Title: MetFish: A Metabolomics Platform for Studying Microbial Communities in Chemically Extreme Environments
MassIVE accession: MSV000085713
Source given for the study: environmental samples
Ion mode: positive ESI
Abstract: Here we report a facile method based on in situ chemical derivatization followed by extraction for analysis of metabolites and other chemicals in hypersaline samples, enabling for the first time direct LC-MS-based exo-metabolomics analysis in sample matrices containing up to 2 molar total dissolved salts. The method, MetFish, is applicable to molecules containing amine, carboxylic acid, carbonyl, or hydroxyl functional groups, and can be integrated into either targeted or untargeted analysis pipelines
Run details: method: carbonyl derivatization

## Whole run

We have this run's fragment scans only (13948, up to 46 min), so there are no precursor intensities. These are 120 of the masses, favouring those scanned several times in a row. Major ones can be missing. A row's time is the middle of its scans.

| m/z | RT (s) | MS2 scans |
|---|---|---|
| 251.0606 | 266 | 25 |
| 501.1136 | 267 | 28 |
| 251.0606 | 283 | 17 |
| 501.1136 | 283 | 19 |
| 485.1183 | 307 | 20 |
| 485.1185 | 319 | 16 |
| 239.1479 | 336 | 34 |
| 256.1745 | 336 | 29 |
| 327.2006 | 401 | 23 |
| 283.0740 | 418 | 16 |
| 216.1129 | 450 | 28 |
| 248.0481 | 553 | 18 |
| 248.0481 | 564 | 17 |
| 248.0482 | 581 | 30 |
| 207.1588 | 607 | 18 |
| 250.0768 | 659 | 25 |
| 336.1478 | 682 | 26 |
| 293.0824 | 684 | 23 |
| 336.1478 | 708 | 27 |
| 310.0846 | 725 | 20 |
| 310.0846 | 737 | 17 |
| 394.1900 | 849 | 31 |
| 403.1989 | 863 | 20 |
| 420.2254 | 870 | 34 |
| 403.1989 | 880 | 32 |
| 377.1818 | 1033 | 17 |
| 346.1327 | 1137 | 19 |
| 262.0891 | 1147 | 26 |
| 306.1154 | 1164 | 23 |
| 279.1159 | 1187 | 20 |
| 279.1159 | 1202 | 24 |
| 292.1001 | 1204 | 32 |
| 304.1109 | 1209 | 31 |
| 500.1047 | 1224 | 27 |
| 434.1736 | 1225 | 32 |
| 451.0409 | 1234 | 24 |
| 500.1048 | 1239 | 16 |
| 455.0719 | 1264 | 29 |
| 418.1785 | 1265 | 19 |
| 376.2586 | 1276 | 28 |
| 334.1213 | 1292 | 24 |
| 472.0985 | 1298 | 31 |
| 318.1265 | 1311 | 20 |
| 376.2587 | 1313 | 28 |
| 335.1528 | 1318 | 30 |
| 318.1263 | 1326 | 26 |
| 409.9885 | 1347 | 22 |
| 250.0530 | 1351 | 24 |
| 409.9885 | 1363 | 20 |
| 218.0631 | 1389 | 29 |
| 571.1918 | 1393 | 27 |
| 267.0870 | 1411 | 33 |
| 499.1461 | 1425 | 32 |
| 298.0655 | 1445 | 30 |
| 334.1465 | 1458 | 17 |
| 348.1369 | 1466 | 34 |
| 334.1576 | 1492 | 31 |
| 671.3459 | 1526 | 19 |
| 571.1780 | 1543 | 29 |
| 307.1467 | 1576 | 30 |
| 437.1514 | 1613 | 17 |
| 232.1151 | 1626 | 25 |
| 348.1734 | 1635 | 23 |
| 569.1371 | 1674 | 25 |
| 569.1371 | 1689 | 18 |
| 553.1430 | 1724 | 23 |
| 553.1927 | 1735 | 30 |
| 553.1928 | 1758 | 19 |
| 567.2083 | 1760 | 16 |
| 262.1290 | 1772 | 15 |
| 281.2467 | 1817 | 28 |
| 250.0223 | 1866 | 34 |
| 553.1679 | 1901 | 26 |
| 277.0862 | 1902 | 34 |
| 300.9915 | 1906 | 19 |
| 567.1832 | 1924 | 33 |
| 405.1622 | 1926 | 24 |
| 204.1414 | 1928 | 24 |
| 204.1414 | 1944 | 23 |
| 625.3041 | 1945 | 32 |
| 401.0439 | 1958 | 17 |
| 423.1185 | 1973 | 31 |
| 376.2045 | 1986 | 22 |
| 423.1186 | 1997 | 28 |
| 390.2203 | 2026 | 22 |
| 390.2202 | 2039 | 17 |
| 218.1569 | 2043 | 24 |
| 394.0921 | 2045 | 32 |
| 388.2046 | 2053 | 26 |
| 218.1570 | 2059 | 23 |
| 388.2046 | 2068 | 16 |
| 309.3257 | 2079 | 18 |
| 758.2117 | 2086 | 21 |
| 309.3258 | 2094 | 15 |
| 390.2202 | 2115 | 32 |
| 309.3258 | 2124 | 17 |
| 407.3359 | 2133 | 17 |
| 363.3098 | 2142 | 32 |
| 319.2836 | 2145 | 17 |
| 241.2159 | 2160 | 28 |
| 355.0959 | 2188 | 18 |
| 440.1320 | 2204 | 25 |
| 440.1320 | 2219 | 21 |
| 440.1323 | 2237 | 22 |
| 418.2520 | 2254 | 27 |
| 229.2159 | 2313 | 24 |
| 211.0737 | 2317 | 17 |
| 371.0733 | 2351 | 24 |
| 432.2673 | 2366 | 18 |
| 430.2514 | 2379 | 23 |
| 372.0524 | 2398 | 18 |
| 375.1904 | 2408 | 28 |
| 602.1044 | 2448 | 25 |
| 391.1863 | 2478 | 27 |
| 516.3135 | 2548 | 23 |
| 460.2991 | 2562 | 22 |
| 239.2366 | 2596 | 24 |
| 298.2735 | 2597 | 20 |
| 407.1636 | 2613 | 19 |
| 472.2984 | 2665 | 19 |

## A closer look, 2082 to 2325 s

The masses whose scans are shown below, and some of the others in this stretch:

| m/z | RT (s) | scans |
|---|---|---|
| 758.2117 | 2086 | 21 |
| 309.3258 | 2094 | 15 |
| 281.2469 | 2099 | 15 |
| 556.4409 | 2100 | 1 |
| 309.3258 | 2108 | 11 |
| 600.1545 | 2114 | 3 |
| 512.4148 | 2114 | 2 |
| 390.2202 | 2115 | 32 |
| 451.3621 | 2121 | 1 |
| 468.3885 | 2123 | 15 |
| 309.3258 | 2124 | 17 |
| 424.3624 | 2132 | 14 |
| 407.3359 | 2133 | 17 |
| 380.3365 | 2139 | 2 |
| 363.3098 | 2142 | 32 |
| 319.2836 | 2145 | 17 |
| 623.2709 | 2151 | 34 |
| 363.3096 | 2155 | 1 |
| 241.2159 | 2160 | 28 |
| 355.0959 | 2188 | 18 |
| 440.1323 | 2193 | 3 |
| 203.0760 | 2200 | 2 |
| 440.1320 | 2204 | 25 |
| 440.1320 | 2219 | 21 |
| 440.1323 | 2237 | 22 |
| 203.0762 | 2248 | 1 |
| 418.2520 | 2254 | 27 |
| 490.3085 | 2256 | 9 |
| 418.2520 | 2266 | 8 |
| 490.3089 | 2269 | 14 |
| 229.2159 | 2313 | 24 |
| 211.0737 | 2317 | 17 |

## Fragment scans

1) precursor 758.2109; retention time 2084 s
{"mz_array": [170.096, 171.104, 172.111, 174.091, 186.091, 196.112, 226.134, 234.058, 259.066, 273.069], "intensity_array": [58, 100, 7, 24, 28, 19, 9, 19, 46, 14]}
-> Formula candidates: C32H40NO20+ 0.40.

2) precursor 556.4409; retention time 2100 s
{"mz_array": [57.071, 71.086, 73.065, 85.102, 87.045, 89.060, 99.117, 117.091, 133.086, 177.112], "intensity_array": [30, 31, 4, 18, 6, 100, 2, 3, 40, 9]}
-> [M+NH4]+ of C28H58O9; a weak lead is Octaethylene glycol monododecyl ether, CCCCCCCCCCCCOCCOCCOCCOCCOCCOCCOCCOCCO or something close to it. Estimated probability 0.53. Class: Organooxygen compounds.
Peak formulas, by exact mass: 57.071 C4H9+; 71.086 C5H11+; 85.102 C6H13+; 87.045 C4H7O2+; 89.060 C4H9O2+; 133.086 C6H13O3+; 177.112 C8H17O4+
Chance of each structure for C28H58O9 [M+NH4]+: Octaethylene glycol monododecyl ether, CCCCCCCCCCCCOCCOCCOCCOCCOCCOCCOCCOCCO 0.44; other 0.56

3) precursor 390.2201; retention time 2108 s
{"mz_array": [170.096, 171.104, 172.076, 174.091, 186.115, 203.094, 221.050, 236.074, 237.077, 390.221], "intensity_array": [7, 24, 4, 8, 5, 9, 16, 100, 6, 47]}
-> Ion C21H32N3O2S+, likely [M+H]+ of C21H31N3O2S; structure open. Estimated probability 0.80.
Peak formulas, by exact mass: 170.096 C12H12N+; 172.076 C11H10NO+; 236.074 C12H14NO2S+; 390.221 C21H32N3O2S+ precursor
Chance of each structure for C21H31N3O2S [M+H]+: CCCCCCCCC=NNS(=O)(=O)c1cccc2c(N(C)C)cccc12 (in silico) 0.13; other 0.87

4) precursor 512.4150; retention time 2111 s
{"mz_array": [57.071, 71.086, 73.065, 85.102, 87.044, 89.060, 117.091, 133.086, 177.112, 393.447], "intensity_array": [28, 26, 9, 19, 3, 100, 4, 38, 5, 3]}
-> [M+NH4]+ of C26H54O8; a weak lead is Dodecylheptaglycol, CCCCCCCCCCCCOCCOCCOCCOCCOCCOCCOCCO or something close to it. Estimated probability 0.52. Class: Organooxygen compounds.
Peak formulas, by exact mass: 57.071 C4H9+; 71.086 C5H11+; 73.065 C4H9O+; 85.102 C6H13+; 89.060 C4H9O2+; 117.091 C6H13O2+; 133.086 C6H13O3+; 177.112 C8H17O4+
Chance of each structure for C26H54O8 [M+NH4]+: Dodecylheptaglycol, CCCCCCCCCCCCOCCOCCOCCOCCOCCOCCOCCO 0.33; other 0.67

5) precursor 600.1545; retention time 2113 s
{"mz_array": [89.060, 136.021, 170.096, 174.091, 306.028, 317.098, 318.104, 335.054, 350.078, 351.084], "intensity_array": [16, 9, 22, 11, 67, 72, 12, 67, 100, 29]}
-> Formula candidates: C29H30NO11S+ 0.09. Low-mass fragments fit 89.060 C4H9O2+.

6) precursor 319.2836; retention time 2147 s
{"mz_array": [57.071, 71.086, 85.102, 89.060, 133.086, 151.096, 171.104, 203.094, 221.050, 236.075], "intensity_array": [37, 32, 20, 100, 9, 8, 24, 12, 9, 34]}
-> Ion C18H39O4+, likely [M+H]+ of C18H38O4; structure open. Estimated probability 0.93. Class: Organooxygen compounds.
Peak formulas, by exact mass: 57.071 C4H9+; 71.086 C5H11+; 85.102 C6H13+; 151.096 C6H15O4+

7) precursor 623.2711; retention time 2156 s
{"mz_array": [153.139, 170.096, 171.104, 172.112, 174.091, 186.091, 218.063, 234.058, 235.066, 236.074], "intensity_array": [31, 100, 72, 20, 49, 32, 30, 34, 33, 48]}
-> Ion formula probably C33H43N4O4S2+. Estimated probability 0.76.
Peak formulas, by exact mass: 153.139 C9H17N2+; 170.096 C12H12N+; 172.112 C12H14N+; 186.091 C12H12NO+; 218.063 C12H12NOS+; 235.066 C10H11N4OS+

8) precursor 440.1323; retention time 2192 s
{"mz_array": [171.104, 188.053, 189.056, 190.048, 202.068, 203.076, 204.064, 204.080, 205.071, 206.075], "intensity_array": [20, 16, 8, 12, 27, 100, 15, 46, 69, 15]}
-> Formula candidates: C15H26N3O10S+ 0.20.

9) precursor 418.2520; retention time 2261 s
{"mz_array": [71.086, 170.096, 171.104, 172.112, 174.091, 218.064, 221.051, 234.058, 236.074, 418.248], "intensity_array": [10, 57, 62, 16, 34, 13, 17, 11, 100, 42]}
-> Ion C23H36N3O2S+, likely [M+H]+ of C23H35N3O2S; structure open. Estimated probability 0.90. Class: Naphthalenes.
Peak formulas, by exact mass: 71.086 C5H11+; 170.096 C12H12N+; 172.112 C12H14N+; 218.064 C12H12NOS+; 234.058 C12H12NO2S+; 236.074 C12H14NO2S+

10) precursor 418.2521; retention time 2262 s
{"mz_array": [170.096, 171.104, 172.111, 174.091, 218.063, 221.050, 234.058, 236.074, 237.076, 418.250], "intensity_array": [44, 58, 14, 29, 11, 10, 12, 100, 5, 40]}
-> Ion C23H36N3O2S+, likely [M+H]+ of C23H35N3O2S; structure open. Estimated probability 0.90. Class: Naphthalenes.
Peak formulas, by exact mass: 170.096 C12H12N+; 172.111 C12H14N+; 234.058 C12H12NO2S+; 236.074 C12H14NO2S+; 418.250 C23H36N3O2S+ precursor

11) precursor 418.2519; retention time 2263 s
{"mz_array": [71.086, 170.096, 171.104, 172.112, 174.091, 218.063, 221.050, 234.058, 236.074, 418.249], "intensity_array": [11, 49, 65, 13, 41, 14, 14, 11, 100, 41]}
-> Ion C23H36N3O2S+, likely [M+H]+ of C23H35N3O2S; structure open. Estimated probability 0.90. Class: Naphthalenes.
Peak formulas, by exact mass: 71.086 C5H11+; 170.096 C12H12N+; 172.112 C12H14N+; 218.063 C12H12NOS+; 234.058 C12H12NO2S+; 236.074 C12H14NO2S+

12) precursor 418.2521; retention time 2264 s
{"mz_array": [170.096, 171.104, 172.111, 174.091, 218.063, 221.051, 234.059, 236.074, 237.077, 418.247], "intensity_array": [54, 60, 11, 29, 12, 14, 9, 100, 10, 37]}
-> Ion C23H36N3O2S+, likely [M+H]+ of C23H35N3O2S; structure open. Estimated probability 0.90. Class: Naphthalenes.
Peak formulas, by exact mass: 170.096 C12H12N+; 172.111 C12H14N+; 234.059 C12H12NO2S+; 236.074 C12H14NO2S+

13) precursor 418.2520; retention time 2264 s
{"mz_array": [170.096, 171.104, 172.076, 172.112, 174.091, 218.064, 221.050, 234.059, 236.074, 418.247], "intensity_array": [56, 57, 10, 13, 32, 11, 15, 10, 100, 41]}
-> Ion C23H36N3O2S+, likely [M+H]+ of C23H35N3O2S; structure open. Estimated probability 0.90. Class: Naphthalenes.
Peak formulas, by exact mass: 170.096 C12H12N+; 172.076 C11H10NO+; 172.112 C12H14N+; 218.064 C12H12NOS+; 234.059 C12H12NO2S+; 236.074 C12H14NO2S+

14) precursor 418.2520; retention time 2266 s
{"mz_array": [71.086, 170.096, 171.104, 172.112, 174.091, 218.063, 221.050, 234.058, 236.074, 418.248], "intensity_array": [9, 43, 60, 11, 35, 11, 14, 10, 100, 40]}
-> Ion C23H36N3O2S+, likely [M+H]+ of C23H35N3O2S; structure open. Estimated probability 0.90. Class: Naphthalenes.
Peak formulas, by exact mass: 71.086 C5H11+; 170.096 C12H12N+; 172.112 C12H14N+; 234.058 C12H12NO2S+; 236.074 C12H14NO2S+

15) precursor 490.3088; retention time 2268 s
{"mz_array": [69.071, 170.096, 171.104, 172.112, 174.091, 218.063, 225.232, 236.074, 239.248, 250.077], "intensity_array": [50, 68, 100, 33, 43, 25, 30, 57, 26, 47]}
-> Ion formula probably C27H44N3O3S+. Estimated probability 0.54.
Peak formulas, by exact mass: 69.071 C5H9+; 170.096 C12H12N+; 172.112 C12H14N+; 218.063 C12H12NOS+; 225.232 C14H29N2+; 239.248 C15H31N2+

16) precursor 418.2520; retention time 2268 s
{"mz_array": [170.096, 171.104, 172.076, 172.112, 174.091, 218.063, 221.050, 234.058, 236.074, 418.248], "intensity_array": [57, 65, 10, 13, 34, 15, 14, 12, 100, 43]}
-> Ion C23H36N3O2S+, likely [M+H]+ of C23H35N3O2S; structure open. Estimated probability 0.90. Class: Naphthalenes.
Peak formulas, by exact mass: 170.096 C12H12N+; 172.076 C11H10NO+; 172.112 C12H14N+; 234.058 C12H12NO2S+; 236.074 C12H14NO2S+

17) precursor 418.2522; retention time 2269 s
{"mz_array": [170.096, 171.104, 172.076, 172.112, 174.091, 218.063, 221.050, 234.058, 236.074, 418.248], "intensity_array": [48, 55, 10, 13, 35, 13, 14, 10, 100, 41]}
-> Ion C23H36N3O2S+, likely [M+H]+ of C23H35N3O2S; structure open. Estimated probability 0.90. Class: Naphthalenes.
Peak formulas, by exact mass: 170.096 C12H12N+; 172.076 C11H10NO+; 172.112 C12H14N+; 218.063 C12H12NOS+; 234.058 C12H12NO2S+; 236.074 C12H14NO2S+

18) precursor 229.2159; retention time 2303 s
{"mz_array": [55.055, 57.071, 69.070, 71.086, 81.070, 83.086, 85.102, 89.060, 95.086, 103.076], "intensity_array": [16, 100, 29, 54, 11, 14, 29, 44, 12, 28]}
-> Tentative: Myristic acid (C14H28O2, [M+H]+), CCCCCCCCCCCCCC(=O)O, or a close isomer. The spectrum does not separate it from FA 14:0. (Lipids and lipid-like molecules > Fatty Acyls).
Peak formulas, by exact mass: 55.055 C4H7+; 57.071 C4H9+; 69.070 C5H9+; 71.086 C5H11+; 81.070 C6H9+; 83.086 C6H11+; 85.102 C6H13+; 95.086 C7H11+; 103.076 C5H11O2+

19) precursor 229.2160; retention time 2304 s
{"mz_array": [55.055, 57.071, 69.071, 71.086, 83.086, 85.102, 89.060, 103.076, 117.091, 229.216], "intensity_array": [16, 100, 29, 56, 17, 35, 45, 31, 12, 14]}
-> Level 3: C14H28O2 | [M+H]+ | Myristic acid or isomer | CCCCCCCCCCCCCC(=O)O The spectrum does not separate it from FA 14:0. Compound class: Fatty Acyls.
Peak formulas, by exact mass: 55.055 C4H7+; 57.071 C4H9+; 69.071 C5H9+; 71.086 C5H11+; 83.086 C6H11+; 85.102 C6H13+; 103.076 C5H11O2+; 229.216 C14H29O2+ precursor

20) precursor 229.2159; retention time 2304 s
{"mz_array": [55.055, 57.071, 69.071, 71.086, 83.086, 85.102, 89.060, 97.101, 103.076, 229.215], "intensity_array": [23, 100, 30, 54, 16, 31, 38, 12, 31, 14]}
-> Tentative: Myristic acid (C14H28O2, [M+H]+), C(CCCCC)CCCCCCCC(=O)O, or a close isomer. The isomer FA 14:0 fits about as well. Class: Fatty Acyls.
Peak formulas, by exact mass: 55.055 C4H7+; 57.071 C4H9+; 69.071 C5H9+; 71.086 C5H11+; 83.086 C6H11+; 85.102 C6H13+; 97.101 C7H13+; 103.076 C5H11O2+; 229.215 C14H29O2+ precursor

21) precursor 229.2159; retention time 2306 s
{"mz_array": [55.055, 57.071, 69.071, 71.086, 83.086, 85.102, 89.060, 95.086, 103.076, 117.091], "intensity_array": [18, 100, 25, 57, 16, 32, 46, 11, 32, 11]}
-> Formula C14H28O2, ion [M+H]+. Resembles Myristic acid (CCCCCCCCCCCCCC(=O)O) but not peak for peak; possibly an isomer. The isomer FA 14:0 fits about as well. (Lipids and lipid-like molecules > Fatty Acyls).
Peak formulas, by exact mass: 55.055 C4H7+; 57.071 C4H9+; 69.071 C5H9+; 71.086 C5H11+; 83.086 C6H11+; 85.102 C6H13+; 95.086 C7H11+; 103.076 C5H11O2+

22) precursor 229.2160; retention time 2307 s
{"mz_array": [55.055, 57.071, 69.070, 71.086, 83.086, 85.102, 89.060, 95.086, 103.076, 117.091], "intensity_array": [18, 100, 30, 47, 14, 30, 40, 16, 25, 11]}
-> Tentative: Myristic acid (C14H28O2, [M+H]+), CCCCCCCCCCCCCC(=O)O, or a close isomer. In shorthand, FA 14:0. The isomer FA 14:0 fits about as well. Compound class: Lipids and lipid-like molecules > Fatty Acyls.
Peak formulas, by exact mass: 55.055 C4H7+; 57.071 C4H9+; 69.070 C5H9+; 71.086 C5H11+; 83.086 C6H11+; 85.102 C6H13+; 95.086 C7H11+; 103.076 C5H11O2+

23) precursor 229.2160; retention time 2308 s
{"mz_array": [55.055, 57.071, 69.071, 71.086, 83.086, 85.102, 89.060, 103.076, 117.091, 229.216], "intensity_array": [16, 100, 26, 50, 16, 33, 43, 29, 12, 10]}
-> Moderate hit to Myristic acid, CCCCCCCCCCCCCC(=O)O; C14H28O2 as [M+H]+. The formula is firmer than the structure. Lipid shorthand: FA 14:0. Alternative with the same formula: FA 14:0. Belongs to Fatty Acyls.
Peak formulas, by exact mass: 55.055 C4H7+; 57.071 C4H9+; 69.071 C5H9+; 71.086 C5H11+; 83.086 C6H11+; 85.102 C6H13+; 103.076 C5H11O2+; 229.216 C14H29O2+ precursor

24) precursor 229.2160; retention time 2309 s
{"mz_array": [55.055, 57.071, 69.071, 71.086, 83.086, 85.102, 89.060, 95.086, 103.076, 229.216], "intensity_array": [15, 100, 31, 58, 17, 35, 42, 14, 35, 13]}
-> [M+H]+ of C14H28O2. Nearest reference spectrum Myristic acid, CCCCCCCCCCCCCC(=O)O; the fit is partial, so an isomer is as likely. Could also be FA 14:0. (Fatty Acyls).
Peak formulas, by exact mass: 55.055 C4H7+; 57.071 C4H9+; 69.071 C5H9+; 71.086 C5H11+; 83.086 C6H11+; 85.102 C6H13+; 95.086 C7H11+; 103.076 C5H11O2+; 229.216 C14H29O2+ precursor

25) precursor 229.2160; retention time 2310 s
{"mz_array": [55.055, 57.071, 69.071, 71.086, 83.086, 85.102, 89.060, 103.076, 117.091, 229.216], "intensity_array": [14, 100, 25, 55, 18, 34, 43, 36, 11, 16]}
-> C14H28O2, [M+H]+: Myristic acid or an isomer (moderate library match). C(CCCCCCCCCCC)CC(=O)O In shorthand, FA 14:0. The isomer FA 14:0 fits about as well. Compound class: Fatty Acyls.
Peak formulas, by exact mass: 55.055 C4H7+; 57.071 C4H9+; 69.071 C5H9+; 71.086 C5H11+; 83.086 C6H11+; 85.102 C6H13+; 103.076 C5H11O2+; 229.216 C14H29O2+ precursor

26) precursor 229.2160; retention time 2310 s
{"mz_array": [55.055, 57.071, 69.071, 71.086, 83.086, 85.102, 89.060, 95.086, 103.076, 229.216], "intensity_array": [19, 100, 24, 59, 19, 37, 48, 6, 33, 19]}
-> Tentative: Myristic acid (C14H28O2, [M+H]+), CCCCCCCCCCCCCC(=O)O, or a close isomer. Shorthand FA 14:0. Alternative with the same formula: FA 14:0. Belongs to Lipids and lipid-like molecules / Fatty Acyls.
Peak formulas, by exact mass: 55.055 C4H7+; 57.071 C4H9+; 69.071 C5H9+; 71.086 C5H11+; 83.086 C6H11+; 85.102 C6H13+; 95.086 C7H11+; 103.076 C5H11O2+; 229.216 C14H29O2+ precursor

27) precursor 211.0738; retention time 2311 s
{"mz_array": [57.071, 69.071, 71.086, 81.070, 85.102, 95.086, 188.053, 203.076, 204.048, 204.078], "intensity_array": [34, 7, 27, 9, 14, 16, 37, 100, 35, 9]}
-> Ion formula probably C14H11O2+. Possibly formed in the source. Much of the strong signal is not assigned to this ion.

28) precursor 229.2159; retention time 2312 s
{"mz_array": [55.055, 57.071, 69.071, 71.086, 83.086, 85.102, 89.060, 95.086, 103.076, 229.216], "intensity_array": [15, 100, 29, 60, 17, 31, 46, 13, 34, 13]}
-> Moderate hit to Myristic acid, CCCCCCCCCCCCCC(=O)O; C14H28O2 as [M+H]+. The formula is firmer than the structure. Shorthand FA 14:0. Ambiguous: FA 14:0 fits too. Compound class: Lipids and lipid-like molecules / Fatty Acyls.
Peak formulas, by exact mass: 55.055 C4H7+; 57.071 C4H9+; 69.071 C5H9+; 71.086 C5H11+; 83.086 C6H11+; 85.102 C6H13+; 95.086 C7H11+; 103.076 C5H11O2+; 229.216 C14H29O2+ precursor

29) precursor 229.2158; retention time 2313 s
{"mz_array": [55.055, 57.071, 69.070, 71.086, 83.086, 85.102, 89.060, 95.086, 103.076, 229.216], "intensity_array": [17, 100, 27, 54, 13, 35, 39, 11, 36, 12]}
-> Level 3: C14H28O2 | [M+H]+ | Myristic acid or isomer | CCCCCCCCCCCCCC(=O)O Could also be FA 14:0. Class: Lipids and lipid-like molecules / Fatty Acyls.
Peak formulas, by exact mass: 55.055 C4H7+; 57.071 C4H9+; 69.070 C5H9+; 71.086 C5H11+; 83.086 C6H11+; 85.102 C6H13+; 95.086 C7H11+; 103.076 C5H11O2+; 229.216 C14H29O2+ precursor

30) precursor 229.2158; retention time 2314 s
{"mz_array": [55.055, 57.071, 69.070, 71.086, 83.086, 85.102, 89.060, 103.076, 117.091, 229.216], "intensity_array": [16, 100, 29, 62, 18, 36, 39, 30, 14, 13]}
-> C14H28O2, [M+H]+: Myristic acid or an isomer (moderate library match). CCCCCCCCCCCCCC(=O)O In shorthand, FA 14:0. The spectrum does not separate it from FA 14:0. (Fatty Acyls).
Peak formulas, by exact mass: 55.055 C4H7+; 57.071 C4H9+; 69.070 C5H9+; 71.086 C5H11+; 83.086 C6H11+; 85.102 C6H13+; 103.076 C5H11O2+; 229.216 C14H29O2+ precursor

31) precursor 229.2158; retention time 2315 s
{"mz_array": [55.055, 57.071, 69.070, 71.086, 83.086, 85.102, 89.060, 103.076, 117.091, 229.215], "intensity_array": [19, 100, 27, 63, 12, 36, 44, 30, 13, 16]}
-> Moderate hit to Myristic acid, CCCCCCCCCCCCCC(=O)O; C14H28O2 as [M+H]+. The formula is firmer than the structure. The isomer FA 14:0 fits about as well. Belongs to Lipids and lipid-like molecules / Fatty Acyls.
Peak formulas, by exact mass: 55.055 C4H7+; 57.071 C4H9+; 69.070 C5H9+; 71.086 C5H11+; 83.086 C6H11+; 85.102 C6H13+; 103.076 C5H11O2+; 229.215 C14H29O2+ precursor

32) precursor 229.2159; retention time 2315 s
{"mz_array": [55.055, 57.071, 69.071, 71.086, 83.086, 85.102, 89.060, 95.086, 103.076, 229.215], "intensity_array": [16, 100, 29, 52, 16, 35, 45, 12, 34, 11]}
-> Level 3: C14H28O2 | [M+H]+ | Myristic acid or isomer | CCCCCCCCCCCCCC(=O)O Alternative with the same formula: FA 14:0. Class: Fatty Acyls.
Peak formulas, by exact mass: 55.055 C4H7+; 57.071 C4H9+; 69.071 C5H9+; 71.086 C5H11+; 83.086 C6H11+; 85.102 C6H13+; 95.086 C7H11+; 103.076 C5H11O2+; 229.215 C14H29O2+ precursor

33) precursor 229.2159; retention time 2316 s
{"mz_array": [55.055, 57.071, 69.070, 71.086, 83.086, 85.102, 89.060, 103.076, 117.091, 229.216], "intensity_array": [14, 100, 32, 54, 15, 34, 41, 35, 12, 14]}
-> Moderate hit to Myristic acid, CCCCCCCCCCCCCC(=O)O; C14H28O2 as [M+H]+. The formula is firmer than the structure. Ambiguous: FA 14:0 fits too. Class: Lipids and lipid-like molecules > Fatty Acyls.
Peak formulas, by exact mass: 55.055 C4H7+; 57.071 C4H9+; 69.070 C5H9+; 71.086 C5H11+; 83.086 C6H11+; 85.102 C6H13+; 103.076 C5H11O2+; 229.216 C14H29O2+ precursor

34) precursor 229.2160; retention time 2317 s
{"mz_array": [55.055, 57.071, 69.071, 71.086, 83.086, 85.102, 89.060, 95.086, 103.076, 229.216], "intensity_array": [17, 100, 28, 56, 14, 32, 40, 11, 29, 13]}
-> Tentative: Myristic acid (C14H28O2, [M+H]+), C(CCCCCC)CCCCCCC(=O)O, or a close isomer. Lipid shorthand: FA 14:0. Could also be FA 14:0. (Fatty Acyls).
Peak formulas, by exact mass: 55.055 C4H7+; 57.071 C4H9+; 69.071 C5H9+; 71.086 C5H11+; 83.086 C6H11+; 85.102 C6H13+; 95.086 C7H11+; 103.076 C5H11O2+; 229.216 C14H29O2+ precursor

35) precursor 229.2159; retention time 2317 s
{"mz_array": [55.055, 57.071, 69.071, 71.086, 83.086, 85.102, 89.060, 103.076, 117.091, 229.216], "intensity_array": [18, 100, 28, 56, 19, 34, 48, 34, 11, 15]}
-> Tentative: Myristic acid (C14H28O2, [M+H]+), CCCCCCCCCCCCCC(=O)O, or a close isomer. In shorthand, FA 14:0. Alternative with the same formula: FA 14:0. Compound class: Lipids and lipid-like molecules > Fatty Acyls.
Peak formulas, by exact mass: 55.055 C4H7+; 57.071 C4H9+; 69.071 C5H9+; 71.086 C5H11+; 83.086 C6H11+; 85.102 C6H13+; 103.076 C5H11O2+; 229.216 C14H29O2+ precursor

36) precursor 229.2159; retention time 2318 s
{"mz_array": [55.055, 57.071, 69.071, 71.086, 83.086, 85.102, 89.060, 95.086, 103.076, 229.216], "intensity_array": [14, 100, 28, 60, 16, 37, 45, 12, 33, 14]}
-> C14H28O2, [M+H]+: Myristic acid or an isomer (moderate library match). CCCCCCCCCCCCCC(=O)O Alternative with the same formula: FA 14:0. Class: Lipids and lipid-like molecules / Fatty Acyls.
Peak formulas, by exact mass: 55.055 C4H7+; 57.071 C4H9+; 69.071 C5H9+; 71.086 C5H11+; 83.086 C6H11+; 85.102 C6H13+; 95.086 C7H11+; 103.076 C5H11O2+; 229.216 C14H29O2+ precursor

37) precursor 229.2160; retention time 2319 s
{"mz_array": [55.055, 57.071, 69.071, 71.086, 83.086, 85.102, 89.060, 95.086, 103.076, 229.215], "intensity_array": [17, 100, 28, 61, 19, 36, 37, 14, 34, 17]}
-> C14H28O2, [M+H]+: Myristic acid or an isomer (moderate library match). CCCCCCCCCCCCCC(=O)O Could also be FA 14:0. Belongs to Lipids and lipid-like molecules > Fatty Acyls.
Peak formulas, by exact mass: 55.055 C4H7+; 57.071 C4H9+; 69.071 C5H9+; 71.086 C5H11+; 83.086 C6H11+; 85.102 C6H13+; 95.086 C7H11+; 103.076 C5H11O2+; 229.215 C14H29O2+ precursor

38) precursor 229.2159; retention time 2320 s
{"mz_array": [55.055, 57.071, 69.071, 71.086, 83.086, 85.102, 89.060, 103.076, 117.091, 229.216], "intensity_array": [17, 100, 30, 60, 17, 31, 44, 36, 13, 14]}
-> [M+H]+ of C14H28O2. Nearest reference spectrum Myristic acid, CCCCCCCCCCCCCC(=O)O; the fit is partial, so an isomer is as likely. In shorthand, FA 14:0. The isomer FA 14:0 fits about as well. Belongs to Lipids and lipid-like molecules / Fatty Acyls.
Peak formulas, by exact mass: 55.055 C4H7+; 57.071 C4H9+; 69.071 C5H9+; 71.086 C5H11+; 83.086 C6H11+; 85.102 C6H13+; 103.076 C5H11O2+; 229.216 C14H29O2+ precursor

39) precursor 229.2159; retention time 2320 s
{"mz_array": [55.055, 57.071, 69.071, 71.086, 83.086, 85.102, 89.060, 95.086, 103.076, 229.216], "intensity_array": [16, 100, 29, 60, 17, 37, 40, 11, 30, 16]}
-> Level 3: C14H28O2 | [M+H]+ | Myristic acid or isomer | CCCCCCCCCCCCCC(=O)O Lipid shorthand: FA 14:0. Alternative with the same formula: FA 14:0. Class: Lipids and lipid-like molecules / Fatty Acyls.
Peak formulas, by exact mass: 55.055 C4H7+; 57.071 C4H9+; 69.071 C5H9+; 71.086 C5H11+; 83.086 C6H11+; 85.102 C6H13+; 95.086 C7H11+; 103.076 C5H11O2+; 229.216 C14H29O2+ precursor

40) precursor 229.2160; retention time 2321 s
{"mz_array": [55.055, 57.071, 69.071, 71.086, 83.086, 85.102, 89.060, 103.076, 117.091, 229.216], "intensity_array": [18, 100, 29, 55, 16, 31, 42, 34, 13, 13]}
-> [M+H]+ of C14H28O2. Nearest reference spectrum Myristic acid, CCCCCCCCCCCCCC(=O)O; the fit is partial, so an isomer is as likely. Ambiguous: FA 14:0 fits too. Compound class: Lipids and lipid-like molecules / Fatty Acyls.
Peak formulas, by exact mass: 55.055 C4H7+; 57.071 C4H9+; 69.071 C5H9+; 71.086 C5H11+; 83.086 C6H11+; 85.102 C6H13+; 103.076 C5H11O2+; 229.216 C14H29O2+ precursor

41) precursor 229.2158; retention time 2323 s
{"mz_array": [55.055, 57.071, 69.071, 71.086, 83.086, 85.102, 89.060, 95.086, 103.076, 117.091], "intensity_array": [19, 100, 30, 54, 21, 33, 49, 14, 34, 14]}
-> Formula C14H28O2, ion [M+H]+. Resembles Myristic acid (CCCCCCCCCCCCCC(=O)O) but not peak for peak; possibly an isomer. Lipid shorthand: FA 14:0. Alternative with the same formula: FA 14:0. Class: Lipids and lipid-like molecules > Fatty Acyls.
Peak formulas, by exact mass: 55.055 C4H7+; 57.071 C4H9+; 69.071 C5H9+; 71.086 C5H11+; 83.086 C6H11+; 85.102 C6H13+; 95.086 C7H11+; 103.076 C5H11O2+

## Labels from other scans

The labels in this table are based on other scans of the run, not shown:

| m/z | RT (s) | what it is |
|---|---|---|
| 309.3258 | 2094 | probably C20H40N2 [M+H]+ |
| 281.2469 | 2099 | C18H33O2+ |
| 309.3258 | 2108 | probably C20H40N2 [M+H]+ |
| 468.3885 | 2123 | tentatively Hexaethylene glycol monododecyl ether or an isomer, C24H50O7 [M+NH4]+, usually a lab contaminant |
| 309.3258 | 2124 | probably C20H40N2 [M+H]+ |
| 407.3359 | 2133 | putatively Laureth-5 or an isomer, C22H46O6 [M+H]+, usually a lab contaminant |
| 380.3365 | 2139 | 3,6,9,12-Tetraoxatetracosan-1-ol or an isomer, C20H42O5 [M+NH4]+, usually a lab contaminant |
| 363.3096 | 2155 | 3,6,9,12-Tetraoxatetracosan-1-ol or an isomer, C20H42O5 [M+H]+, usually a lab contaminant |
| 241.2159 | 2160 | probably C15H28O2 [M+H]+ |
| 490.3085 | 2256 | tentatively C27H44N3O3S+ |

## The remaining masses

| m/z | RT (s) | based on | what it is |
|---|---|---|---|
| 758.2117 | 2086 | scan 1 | unlabelled |
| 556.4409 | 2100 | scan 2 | tentatively Octaethylene glycol monododecyl ether or an isomer, C28H58O9 [M+NH4]+, usually a lab contaminant |
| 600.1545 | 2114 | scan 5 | unlabelled |
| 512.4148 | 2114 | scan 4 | tentatively Dodecylheptaglycol or an isomer, C26H54O8 [M+NH4]+, usually a lab contaminant |
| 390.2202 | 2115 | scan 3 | probably C21H31N3O2S [M+H]+ |
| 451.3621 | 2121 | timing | probably [M+H]+ of the molecule that gives 468.3885 (tentatively Hexaethylene glycol monododecyl ether or an isomer), usually a lab contaminant |
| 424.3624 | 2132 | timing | probably [M+NH4]+ of the molecule that gives 407.3359 (putatively Laureth-5 or an isomer), usually a lab contaminant |
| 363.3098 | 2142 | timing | probably [M+H]+ of the molecule that gives 380.3365 (3,6,9,12-Tetraoxatetracosan-1-ol or an isomer), usually a lab contaminant |
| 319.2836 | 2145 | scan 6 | probably C18H38O4 [M+H]+ |
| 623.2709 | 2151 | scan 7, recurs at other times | tentatively C33H43N4O4S2+ (perhaps background, or a peak's tail) |
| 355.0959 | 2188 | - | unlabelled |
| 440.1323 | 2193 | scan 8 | unlabelled |
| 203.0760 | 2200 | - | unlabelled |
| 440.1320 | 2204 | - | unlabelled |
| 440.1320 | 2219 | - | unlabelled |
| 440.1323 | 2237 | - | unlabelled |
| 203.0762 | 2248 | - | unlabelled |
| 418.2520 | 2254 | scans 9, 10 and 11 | probably C23H35N3O2S [M+H]+ |
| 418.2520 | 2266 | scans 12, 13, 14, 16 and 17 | probably C23H35N3O2S [M+H]+ |
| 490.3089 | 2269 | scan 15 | tentatively C27H44N3O3S+ |
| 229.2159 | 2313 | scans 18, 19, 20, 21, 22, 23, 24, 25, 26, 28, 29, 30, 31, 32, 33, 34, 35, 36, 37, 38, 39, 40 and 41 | tentatively Myristic acid or an isomer, C14H28O2 [M+H]+ |
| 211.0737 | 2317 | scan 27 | tentatively C14H11O2+ (the spectrum may be mixed) |

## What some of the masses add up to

- At 2123 s, 2 masses probably come from one molecule, tentatively Hexaethylene glycol monododecyl ether or an isomer (C24H50O7), usually a lab contaminant: 468.3885 [M+NH4]+ and 451.3621 [M+H]+.
- At 2133 s, 2 masses probably come from one molecule, putatively Laureth-5 or an isomer (C22H46O6), usually a lab contaminant: 407.3359 [M+H]+ and 424.3624 [M+NH4]+.
- At 2139 s, 2 masses probably come from one molecule, 3,6,9,12-Tetraoxatetracosan-1-ol or an isomer (C20H42O5), usually a lab contaminant: 380.3365 [M+NH4]+ and 363.3098 [M+H]+.